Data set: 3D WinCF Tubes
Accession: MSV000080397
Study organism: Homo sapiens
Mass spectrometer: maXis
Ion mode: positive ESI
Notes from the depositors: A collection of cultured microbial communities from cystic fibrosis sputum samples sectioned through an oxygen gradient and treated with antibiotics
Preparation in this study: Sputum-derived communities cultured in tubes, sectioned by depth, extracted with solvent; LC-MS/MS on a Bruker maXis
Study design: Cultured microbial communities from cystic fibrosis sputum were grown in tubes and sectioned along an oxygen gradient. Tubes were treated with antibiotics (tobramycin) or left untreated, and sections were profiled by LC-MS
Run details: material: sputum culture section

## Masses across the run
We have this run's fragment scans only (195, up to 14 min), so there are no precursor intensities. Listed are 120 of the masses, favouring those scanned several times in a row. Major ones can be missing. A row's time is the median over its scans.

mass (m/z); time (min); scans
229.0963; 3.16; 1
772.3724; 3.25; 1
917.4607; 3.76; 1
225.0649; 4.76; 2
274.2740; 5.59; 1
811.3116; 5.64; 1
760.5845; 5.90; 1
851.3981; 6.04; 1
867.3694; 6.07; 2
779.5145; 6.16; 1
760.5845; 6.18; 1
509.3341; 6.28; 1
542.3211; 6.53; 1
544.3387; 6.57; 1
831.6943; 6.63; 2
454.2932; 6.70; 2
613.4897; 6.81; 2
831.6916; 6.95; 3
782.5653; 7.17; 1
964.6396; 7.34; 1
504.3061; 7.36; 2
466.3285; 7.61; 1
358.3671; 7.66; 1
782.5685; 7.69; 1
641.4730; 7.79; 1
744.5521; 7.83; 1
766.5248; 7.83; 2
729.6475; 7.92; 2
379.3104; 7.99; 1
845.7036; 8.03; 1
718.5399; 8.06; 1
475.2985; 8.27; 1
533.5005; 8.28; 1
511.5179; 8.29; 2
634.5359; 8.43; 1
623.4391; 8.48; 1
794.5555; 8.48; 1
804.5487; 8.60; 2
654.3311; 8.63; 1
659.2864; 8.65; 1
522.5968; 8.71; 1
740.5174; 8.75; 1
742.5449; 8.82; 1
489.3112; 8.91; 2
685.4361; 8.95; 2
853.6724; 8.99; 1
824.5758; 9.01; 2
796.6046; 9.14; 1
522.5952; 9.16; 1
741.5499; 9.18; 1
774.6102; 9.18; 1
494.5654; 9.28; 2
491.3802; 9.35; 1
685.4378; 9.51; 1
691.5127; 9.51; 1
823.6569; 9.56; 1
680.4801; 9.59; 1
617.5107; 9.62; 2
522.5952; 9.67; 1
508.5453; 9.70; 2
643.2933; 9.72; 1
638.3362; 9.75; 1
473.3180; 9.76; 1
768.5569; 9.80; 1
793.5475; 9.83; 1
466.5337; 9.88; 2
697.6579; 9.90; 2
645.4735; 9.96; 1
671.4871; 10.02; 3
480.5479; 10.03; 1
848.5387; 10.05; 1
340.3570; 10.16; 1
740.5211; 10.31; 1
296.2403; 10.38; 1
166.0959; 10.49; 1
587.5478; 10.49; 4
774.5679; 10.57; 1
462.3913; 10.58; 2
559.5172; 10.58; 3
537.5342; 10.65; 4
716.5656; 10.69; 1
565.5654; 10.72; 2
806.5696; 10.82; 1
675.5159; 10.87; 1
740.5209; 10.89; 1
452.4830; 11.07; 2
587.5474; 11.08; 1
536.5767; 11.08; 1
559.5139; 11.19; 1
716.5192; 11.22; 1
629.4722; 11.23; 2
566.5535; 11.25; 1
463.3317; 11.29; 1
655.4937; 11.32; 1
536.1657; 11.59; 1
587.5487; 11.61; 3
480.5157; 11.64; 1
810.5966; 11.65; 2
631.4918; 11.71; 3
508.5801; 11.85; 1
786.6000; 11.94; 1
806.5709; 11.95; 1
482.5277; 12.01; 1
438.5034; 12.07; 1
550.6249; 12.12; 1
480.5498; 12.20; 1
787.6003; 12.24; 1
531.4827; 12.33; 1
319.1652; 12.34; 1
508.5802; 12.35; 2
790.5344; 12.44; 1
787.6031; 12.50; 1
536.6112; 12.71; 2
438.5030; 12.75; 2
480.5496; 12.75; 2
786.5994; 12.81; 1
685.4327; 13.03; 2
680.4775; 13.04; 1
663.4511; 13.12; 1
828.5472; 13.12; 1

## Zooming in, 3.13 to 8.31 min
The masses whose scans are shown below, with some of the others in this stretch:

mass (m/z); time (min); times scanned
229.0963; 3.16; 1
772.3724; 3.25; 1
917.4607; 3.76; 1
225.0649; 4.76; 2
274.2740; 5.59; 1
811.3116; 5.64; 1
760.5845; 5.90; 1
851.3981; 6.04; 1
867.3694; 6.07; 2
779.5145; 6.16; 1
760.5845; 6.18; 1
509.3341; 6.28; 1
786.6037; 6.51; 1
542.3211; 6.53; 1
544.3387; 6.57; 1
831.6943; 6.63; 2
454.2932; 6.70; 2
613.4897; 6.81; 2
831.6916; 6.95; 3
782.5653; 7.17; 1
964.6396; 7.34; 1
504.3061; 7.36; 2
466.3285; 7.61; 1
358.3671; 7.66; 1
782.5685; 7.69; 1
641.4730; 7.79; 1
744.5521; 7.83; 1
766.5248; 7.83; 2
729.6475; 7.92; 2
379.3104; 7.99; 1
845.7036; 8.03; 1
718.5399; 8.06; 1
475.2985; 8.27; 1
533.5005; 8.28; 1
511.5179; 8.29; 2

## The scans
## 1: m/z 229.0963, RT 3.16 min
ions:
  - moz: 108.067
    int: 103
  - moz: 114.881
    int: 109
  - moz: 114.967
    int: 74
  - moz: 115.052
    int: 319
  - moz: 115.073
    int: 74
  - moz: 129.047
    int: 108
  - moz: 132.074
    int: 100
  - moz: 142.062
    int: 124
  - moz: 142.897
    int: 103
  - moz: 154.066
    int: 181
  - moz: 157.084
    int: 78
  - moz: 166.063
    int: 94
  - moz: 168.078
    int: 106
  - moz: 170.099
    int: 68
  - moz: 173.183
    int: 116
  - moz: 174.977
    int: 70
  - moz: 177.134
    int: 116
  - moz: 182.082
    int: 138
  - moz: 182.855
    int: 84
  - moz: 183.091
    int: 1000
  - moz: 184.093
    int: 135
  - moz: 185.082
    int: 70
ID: Likely formula C13H12N2O2 ([M+H]+, ion C13H13N2O2+). This scan alone may not settle the call. Confidence 0.84.
Peaks: 183.091: C12H11N2+ (CH2O2 lost) | 166.063: C12H8N+ (CH5NO2 lost) | 154.066: C11H8N+ (C2H5NO2 lost)
Possible structures for C13H12N2O2 [M+H]+ (probability): CC1=NC(C(=O)O)Cc2c1[nH]c1ccccc21, p=32% | CC1=NCC(C(=O)O)c2c1[nH]c1ccccc21, p=4% | other, p=64%

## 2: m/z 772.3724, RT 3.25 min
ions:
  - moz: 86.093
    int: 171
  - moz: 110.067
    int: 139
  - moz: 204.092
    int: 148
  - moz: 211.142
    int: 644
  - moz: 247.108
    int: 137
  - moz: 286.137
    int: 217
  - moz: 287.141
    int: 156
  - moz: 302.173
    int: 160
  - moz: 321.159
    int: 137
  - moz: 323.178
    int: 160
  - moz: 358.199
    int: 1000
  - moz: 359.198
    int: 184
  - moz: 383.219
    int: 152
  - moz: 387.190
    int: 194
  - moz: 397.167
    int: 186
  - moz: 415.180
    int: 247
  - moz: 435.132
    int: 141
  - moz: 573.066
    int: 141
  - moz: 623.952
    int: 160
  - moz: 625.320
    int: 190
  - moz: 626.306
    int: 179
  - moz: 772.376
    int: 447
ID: Likely formula C33H53N7O14 ([M+H]+, ion C33H54N7O14+). Confidence 0.88. Class: Polypeptides. This scan alone may not settle the call.
Peaks: 772.376: C33H54N7O14+ precursor | 321.159: C20H21N2O2+ | 287.141: C21H19O+ | 247.108: C13H15N2O3+ | 211.142: C11H19N2O2+

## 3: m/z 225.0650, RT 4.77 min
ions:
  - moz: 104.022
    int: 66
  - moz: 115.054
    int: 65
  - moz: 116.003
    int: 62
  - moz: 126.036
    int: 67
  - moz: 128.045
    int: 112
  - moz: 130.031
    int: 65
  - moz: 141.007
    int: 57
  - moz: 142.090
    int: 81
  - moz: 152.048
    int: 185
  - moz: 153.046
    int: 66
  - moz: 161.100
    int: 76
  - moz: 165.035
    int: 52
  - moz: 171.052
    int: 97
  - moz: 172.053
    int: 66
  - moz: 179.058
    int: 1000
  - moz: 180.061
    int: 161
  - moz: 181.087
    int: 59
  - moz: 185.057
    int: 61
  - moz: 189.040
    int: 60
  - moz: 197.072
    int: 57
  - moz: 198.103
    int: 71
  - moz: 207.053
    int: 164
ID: Tentatively phenazine-1-carboxylic acid, O=C(O)c1cccc2nc3ccccc3nc12 (C13H8N2O2, [M+H]+). Confidence 0.62. Class: Diazanaphthalenes.
Peaks: 207.053: C13H7N2O+ (H2O lost) | 197.072: C12H9N2O+ (CO lost) | 179.058: C12H7N2+ (CH2O2 lost) | 152.048: C11H6N+ (C2H3NO2 lost) | 115.054: C9H7+
Possible structures for C13H8N2O2 [M+H]+ (probability): phenazine-1-carboxylic acid, O=C(O)c1cccc2nc3ccccc3nc12, p=62% | phenazine-2-carboxylic acid, O=C(O)c1ccc2nc3ccccc3nc2c1, p=4% | other, p=34%

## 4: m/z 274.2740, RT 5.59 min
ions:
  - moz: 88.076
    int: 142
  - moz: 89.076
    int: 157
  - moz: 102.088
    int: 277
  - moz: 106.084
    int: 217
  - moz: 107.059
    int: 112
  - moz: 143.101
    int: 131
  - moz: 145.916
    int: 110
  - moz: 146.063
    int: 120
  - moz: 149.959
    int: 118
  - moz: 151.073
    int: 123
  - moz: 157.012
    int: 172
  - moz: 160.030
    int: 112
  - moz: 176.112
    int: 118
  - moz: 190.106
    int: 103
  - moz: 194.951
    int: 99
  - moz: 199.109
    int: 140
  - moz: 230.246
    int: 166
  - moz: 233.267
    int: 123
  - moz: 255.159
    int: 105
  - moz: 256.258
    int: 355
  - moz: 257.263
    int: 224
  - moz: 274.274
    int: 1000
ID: Ion formula probably C16H36NO2+. Some main peaks are unassigned, so the spectrum may be mixed.

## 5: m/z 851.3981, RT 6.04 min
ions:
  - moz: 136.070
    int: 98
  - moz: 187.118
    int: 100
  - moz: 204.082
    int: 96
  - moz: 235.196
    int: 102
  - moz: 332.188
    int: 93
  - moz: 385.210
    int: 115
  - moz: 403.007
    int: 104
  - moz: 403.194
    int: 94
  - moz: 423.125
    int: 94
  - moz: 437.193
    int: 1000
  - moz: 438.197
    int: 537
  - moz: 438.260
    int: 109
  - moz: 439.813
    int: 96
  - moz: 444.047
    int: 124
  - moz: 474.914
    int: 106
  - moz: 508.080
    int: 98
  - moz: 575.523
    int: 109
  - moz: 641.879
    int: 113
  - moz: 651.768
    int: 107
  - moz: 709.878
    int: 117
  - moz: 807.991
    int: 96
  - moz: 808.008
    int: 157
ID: Ion formula probably C48H60NaO12+. This scan alone may not settle the call. Confidence 0.77.
Peaks: 385.210: C25H30NaO2+

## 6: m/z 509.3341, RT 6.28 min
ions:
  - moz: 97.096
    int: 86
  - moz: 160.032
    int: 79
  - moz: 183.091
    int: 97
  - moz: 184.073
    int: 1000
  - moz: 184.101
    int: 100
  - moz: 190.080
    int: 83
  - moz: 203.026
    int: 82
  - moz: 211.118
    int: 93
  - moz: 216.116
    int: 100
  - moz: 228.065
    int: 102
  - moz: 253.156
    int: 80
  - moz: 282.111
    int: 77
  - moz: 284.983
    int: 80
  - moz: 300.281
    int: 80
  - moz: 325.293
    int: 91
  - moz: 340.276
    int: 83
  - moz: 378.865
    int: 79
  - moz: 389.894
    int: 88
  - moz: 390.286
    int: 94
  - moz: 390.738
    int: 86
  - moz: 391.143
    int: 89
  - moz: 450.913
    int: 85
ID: Ion formula probably C24H50N2O7P+. This scan alone may not settle the call. Confidence 0.71.
Peaks: 282.111: C10H21NO6P+
Possible structures for C24H49N2O7P [M+H]+ (probability): CCCCCCCCCCCCCCCC(=O)NC(COP(=O)([O-])OCC[N+](C)(C)C)C(=O)O, p=24% | other, p=76%

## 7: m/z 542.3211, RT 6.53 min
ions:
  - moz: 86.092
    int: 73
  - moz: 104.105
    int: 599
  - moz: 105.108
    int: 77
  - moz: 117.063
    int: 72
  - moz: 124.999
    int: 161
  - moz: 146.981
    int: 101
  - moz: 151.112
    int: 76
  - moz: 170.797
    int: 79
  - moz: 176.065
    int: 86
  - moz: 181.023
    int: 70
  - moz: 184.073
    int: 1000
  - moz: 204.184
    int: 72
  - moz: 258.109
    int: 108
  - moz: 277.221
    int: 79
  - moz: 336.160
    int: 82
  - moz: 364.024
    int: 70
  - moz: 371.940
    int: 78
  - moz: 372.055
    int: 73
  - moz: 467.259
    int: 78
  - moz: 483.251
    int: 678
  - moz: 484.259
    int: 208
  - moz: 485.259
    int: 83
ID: Tentatively the lipid LPC 20:5 (C28H48NO7P, [M+H]+). Confidence 0.63.
Peaks: 483.251: C25H40O7P+ (C3H9N lost) | 258.109: C8H21NO6P+ | 151.112: C10H15O+ | 124.999: C2H6O4P+

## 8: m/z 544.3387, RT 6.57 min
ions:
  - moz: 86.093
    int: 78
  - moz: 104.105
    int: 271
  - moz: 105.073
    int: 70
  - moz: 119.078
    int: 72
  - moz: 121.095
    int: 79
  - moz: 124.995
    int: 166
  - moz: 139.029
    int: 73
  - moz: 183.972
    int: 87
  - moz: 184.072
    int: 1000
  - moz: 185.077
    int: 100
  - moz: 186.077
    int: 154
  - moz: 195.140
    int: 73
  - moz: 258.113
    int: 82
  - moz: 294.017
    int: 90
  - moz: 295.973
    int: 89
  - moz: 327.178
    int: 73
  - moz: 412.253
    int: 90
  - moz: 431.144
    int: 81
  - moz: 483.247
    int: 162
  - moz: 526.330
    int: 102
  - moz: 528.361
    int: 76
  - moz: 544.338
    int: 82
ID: Tentatively the lipid LPC 20:4 (C28H50NO7P, [M+H]+). Confidence 0.57.
Peaks: 544.338: C28H51NO7P+ precursor | 526.330: C28H49NO6P+ (H2O lost) | 258.113: C15H16NO3+ | 186.077: C8H12NO4+

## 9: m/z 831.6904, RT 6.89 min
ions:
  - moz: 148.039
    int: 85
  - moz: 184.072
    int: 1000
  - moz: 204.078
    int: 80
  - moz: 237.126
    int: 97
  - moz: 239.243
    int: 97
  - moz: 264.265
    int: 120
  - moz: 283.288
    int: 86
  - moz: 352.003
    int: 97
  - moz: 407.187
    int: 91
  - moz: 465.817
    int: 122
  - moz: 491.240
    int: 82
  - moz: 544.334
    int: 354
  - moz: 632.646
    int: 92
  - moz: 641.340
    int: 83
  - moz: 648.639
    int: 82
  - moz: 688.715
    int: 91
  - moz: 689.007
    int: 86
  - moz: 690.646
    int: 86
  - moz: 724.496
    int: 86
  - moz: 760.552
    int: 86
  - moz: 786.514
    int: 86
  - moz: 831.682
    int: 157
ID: Ion formula probably C47H96N2O7P+. This scan alone may not settle the call. Confidence 0.74.
Peaks: 690.646: C41H89NO4P+ | 648.639: C46H82N+ | 237.126: C17H17O+ | 204.078: C8H15NO3P+ | 148.039: C8H6NO2+

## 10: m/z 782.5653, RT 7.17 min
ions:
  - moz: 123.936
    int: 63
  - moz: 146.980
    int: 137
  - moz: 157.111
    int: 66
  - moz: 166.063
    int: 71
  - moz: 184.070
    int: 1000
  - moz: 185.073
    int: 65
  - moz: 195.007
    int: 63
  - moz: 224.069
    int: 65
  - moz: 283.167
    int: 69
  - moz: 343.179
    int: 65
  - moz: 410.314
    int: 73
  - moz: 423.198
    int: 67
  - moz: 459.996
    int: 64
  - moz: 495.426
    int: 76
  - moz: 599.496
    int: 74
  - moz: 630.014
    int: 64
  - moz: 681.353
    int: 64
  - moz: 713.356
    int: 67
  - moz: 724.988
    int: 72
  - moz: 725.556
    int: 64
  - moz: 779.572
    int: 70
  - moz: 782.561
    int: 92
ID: Ion formula probably C44H81NO8P+.

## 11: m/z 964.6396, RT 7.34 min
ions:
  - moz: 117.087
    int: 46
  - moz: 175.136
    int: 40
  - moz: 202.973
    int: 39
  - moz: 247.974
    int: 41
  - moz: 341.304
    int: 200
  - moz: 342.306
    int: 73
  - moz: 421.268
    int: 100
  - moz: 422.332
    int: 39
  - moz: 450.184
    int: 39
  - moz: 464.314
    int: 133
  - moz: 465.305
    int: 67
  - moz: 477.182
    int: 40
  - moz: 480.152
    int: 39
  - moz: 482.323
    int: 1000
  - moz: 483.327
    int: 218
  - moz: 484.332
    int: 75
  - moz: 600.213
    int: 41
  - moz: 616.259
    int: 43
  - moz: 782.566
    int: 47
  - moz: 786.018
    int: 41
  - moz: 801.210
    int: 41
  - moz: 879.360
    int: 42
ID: Ion formula probably C46H97N2O14P2+. The selected precursor is its M+1 isotope peak. Confidence 0.68.

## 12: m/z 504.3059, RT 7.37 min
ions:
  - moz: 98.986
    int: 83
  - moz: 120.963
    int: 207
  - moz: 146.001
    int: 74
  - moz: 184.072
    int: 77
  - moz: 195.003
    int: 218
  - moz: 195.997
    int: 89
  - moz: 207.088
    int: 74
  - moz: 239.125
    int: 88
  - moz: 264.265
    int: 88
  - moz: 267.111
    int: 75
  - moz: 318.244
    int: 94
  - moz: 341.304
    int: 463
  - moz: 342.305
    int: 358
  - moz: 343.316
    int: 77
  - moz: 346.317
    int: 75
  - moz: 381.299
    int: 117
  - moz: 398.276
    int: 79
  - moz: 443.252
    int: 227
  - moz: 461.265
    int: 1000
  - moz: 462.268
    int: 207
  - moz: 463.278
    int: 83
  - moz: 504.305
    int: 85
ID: Likely the lipid LPE 18:0 (C23H48NO7P, [M+Na]+). Confidence 0.81.
Peaks: 504.305: C23H48NNaO7P+ precursor | 461.265: C21H43NaO7P+ (C2H5N lost) | 443.252: C21H41NaO6P+ (C2H7NO lost) | 398.276: C20H42NNaO3P+ | 341.304: C21H41O3+ | 264.265: C16H35NNa+ | 195.997: C2H8NNaO6P+ | 195.003: C3H9NaO6P+ | 146.001: C4H5NO3P+

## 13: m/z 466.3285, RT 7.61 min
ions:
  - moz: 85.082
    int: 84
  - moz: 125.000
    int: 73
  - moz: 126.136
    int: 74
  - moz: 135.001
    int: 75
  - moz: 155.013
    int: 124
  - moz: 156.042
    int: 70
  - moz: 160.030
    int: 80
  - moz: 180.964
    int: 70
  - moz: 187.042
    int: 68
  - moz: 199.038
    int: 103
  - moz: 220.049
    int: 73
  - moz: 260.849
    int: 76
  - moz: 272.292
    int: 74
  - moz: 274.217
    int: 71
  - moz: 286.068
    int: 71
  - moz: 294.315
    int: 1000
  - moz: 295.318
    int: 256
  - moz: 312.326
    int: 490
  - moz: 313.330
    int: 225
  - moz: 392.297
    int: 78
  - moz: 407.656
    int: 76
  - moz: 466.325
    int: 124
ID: Tentatively the lipid LPE O-18:1 (C23H48NO6P, [M+H]+). Confidence 0.57.
Peaks: 466.325: C23H49NO6P+ precursor | 312.326: C20H42NO+ | 294.315: C20H40N+ | 272.292: C17H38NO+ | 156.042: C3H11NO4P+ | 125.000: C2H6O4P+

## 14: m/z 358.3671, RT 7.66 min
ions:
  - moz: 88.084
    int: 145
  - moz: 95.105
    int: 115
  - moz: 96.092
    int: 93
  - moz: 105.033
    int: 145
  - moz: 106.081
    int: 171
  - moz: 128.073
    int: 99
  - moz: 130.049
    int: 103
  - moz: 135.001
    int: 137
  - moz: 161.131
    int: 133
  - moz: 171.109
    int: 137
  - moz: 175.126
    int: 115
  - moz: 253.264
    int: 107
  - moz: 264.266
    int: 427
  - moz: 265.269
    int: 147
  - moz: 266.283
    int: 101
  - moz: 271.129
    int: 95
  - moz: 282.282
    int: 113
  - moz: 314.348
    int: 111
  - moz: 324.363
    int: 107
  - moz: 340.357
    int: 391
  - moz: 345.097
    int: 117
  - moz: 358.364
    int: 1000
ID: Ion formula probably C22H48NO2+. Some main peaks are unassigned, so the spectrum may be mixed.

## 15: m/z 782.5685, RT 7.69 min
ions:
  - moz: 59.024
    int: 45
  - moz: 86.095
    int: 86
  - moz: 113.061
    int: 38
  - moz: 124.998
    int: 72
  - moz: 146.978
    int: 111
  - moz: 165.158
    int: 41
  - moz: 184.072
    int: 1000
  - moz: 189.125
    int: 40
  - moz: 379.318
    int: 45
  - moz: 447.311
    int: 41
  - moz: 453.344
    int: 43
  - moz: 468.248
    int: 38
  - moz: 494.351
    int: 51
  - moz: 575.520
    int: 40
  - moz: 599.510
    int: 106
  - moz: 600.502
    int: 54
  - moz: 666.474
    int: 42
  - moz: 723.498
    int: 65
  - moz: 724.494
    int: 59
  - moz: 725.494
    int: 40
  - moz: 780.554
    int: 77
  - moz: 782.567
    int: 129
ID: Likely formula C44H80NO8P ([M+H]+, ion C44H81NO8P+). Confidence 0.87. Class: Glycerophospholipids.
Peaks: 782.567: C44H81NO8P+ precursor | 724.494: C40H71NO8P+ (C4H10 lost) | 723.498: C41H72O8P+ (C3H9N lost) | 447.311: C27H43O5+ | 379.318: C24H43O3+ | 124.998: C2H6O4P+ | 86.095: C5H12N+

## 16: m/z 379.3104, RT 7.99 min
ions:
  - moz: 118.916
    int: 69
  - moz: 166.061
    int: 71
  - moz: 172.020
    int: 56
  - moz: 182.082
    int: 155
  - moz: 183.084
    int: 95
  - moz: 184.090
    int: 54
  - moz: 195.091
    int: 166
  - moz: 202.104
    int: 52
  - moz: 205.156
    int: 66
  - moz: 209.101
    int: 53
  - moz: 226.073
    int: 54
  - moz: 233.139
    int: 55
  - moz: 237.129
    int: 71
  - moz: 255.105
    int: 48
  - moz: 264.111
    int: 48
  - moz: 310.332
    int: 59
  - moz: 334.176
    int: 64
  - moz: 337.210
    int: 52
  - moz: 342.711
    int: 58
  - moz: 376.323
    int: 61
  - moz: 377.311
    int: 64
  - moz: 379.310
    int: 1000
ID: Ion formula probably C24H40N2Na+. This scan alone may not settle the call.

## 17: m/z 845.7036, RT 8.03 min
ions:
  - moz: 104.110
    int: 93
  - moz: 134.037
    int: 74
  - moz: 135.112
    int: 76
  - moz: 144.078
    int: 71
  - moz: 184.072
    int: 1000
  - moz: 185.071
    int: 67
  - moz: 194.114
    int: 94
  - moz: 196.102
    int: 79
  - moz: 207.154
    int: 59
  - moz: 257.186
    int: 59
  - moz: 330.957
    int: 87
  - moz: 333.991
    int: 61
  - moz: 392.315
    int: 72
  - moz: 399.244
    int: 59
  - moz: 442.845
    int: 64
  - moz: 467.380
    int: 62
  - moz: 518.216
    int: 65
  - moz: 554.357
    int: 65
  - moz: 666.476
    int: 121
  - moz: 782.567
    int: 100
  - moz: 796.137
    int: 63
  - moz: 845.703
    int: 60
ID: Ion formula probably C48H98N2O7P+. This scan alone may not settle the call. Confidence 0.71.
Peaks: 845.703: C48H98N2O7P+ precursor | 467.380: C27H51N2O4+ | 392.315: C24H42NO3+ | 257.186: C13H25N2O3+ | 135.112: C5H15N2O2+

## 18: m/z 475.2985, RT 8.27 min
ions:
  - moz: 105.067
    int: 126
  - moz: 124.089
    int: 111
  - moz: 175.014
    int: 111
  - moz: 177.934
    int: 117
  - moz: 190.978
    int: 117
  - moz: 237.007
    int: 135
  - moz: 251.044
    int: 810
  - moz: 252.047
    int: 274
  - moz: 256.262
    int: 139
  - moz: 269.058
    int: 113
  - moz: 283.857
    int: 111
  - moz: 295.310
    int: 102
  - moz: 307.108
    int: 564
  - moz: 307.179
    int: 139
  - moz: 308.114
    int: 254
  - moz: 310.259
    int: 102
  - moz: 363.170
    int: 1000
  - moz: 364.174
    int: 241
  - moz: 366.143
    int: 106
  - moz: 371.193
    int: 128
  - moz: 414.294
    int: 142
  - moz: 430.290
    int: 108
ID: Ion formula probably C28H44O4P+. Confidence 0.59. Class: Organic phosphoric acids and derivatives.
Peaks: 363.170: C20H28O4P+ | 307.108: C16H20O4P+ | 251.044: C12H12O4P+ | 175.014: C6H8O4P+
Possible structures for C28H43O4P [M+H]+ (probability): CC(C)(C)CC(C)(C)c1ccc(OP(=O)(O)Oc2ccc(C(C)(C)CC(C)(C)C)cc2)cc1, p=32% | bis(4-tert-butylphenyl) 2-ethylhexyl phosphate, CCCCC(CC)COP(=O)(Oc1ccc(C(C)(C)C)cc1)Oc1ccc(C(C)(C)C)cc1, p=7% | bis(4-octylphenyl) hydrogen phosphate, CCCCCCCCc1ccc(OP(=O)(O)Oc2ccc(CCCCCCCC)cc2)cc1, p=4% | other, p=57%

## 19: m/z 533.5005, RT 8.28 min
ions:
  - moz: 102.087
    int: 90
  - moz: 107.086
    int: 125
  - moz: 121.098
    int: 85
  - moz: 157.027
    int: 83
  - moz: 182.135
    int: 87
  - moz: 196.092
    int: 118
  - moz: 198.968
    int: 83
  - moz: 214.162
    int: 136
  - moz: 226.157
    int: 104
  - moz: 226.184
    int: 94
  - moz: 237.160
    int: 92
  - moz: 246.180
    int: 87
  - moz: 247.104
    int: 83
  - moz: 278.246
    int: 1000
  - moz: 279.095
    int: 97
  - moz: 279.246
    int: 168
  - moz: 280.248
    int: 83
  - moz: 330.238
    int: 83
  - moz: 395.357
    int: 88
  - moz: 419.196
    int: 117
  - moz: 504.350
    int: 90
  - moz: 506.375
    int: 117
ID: Tentative formulas, best first: C34H65N2O2+, score 0.10. Small ions: 107.086 C8H11+.

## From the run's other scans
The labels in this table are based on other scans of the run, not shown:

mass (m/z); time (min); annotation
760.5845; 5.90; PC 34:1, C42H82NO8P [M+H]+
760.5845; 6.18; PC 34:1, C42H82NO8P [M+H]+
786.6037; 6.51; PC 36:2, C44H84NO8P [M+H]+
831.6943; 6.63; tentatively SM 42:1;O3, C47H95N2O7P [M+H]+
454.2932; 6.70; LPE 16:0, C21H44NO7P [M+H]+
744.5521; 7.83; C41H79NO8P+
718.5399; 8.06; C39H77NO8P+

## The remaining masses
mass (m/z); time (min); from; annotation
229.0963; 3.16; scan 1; probably C13H12N2O2 [M+H]+
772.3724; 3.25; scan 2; probably C33H53N7O14 [M+H]+
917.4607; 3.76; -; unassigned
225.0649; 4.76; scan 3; tentatively phenazine-1-carboxylic acid, C13H8N2O2 [M+H]+
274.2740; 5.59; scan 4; tentatively C16H36NO2+ (the spectrum may be mixed)
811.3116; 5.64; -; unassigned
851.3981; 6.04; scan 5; tentatively C48H60NaO12+
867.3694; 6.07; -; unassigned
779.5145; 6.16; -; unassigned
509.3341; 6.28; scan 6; tentatively C24H50N2O7P+
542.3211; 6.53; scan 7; tentatively LPC 20:5, C28H48NO7P [M+H]+
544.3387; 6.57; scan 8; tentatively LPC 20:4, C28H50NO7P [M+H]+
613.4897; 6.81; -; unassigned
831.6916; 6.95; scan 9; tentatively C47H96N2O7P+
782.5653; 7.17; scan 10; tentatively C44H81NO8P+
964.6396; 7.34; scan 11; perhaps an isotope peak of C46H97N2O14P2+
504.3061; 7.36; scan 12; likely LPE 18:0, C23H48NO7P [M+Na]+
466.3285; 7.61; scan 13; tentatively LPE O-18:1, C23H48NO6P [M+H]+
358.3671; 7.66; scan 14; tentatively C22H48NO2+ (the spectrum may be mixed)
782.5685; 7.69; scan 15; probably C44H80NO8P [M+H]+
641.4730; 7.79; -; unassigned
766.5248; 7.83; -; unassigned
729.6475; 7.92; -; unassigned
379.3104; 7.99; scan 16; tentatively C24H40N2Na+
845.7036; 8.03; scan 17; tentatively C48H98N2O7P+
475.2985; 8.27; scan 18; tentatively C28H44O4P+
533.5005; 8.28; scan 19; unassigned
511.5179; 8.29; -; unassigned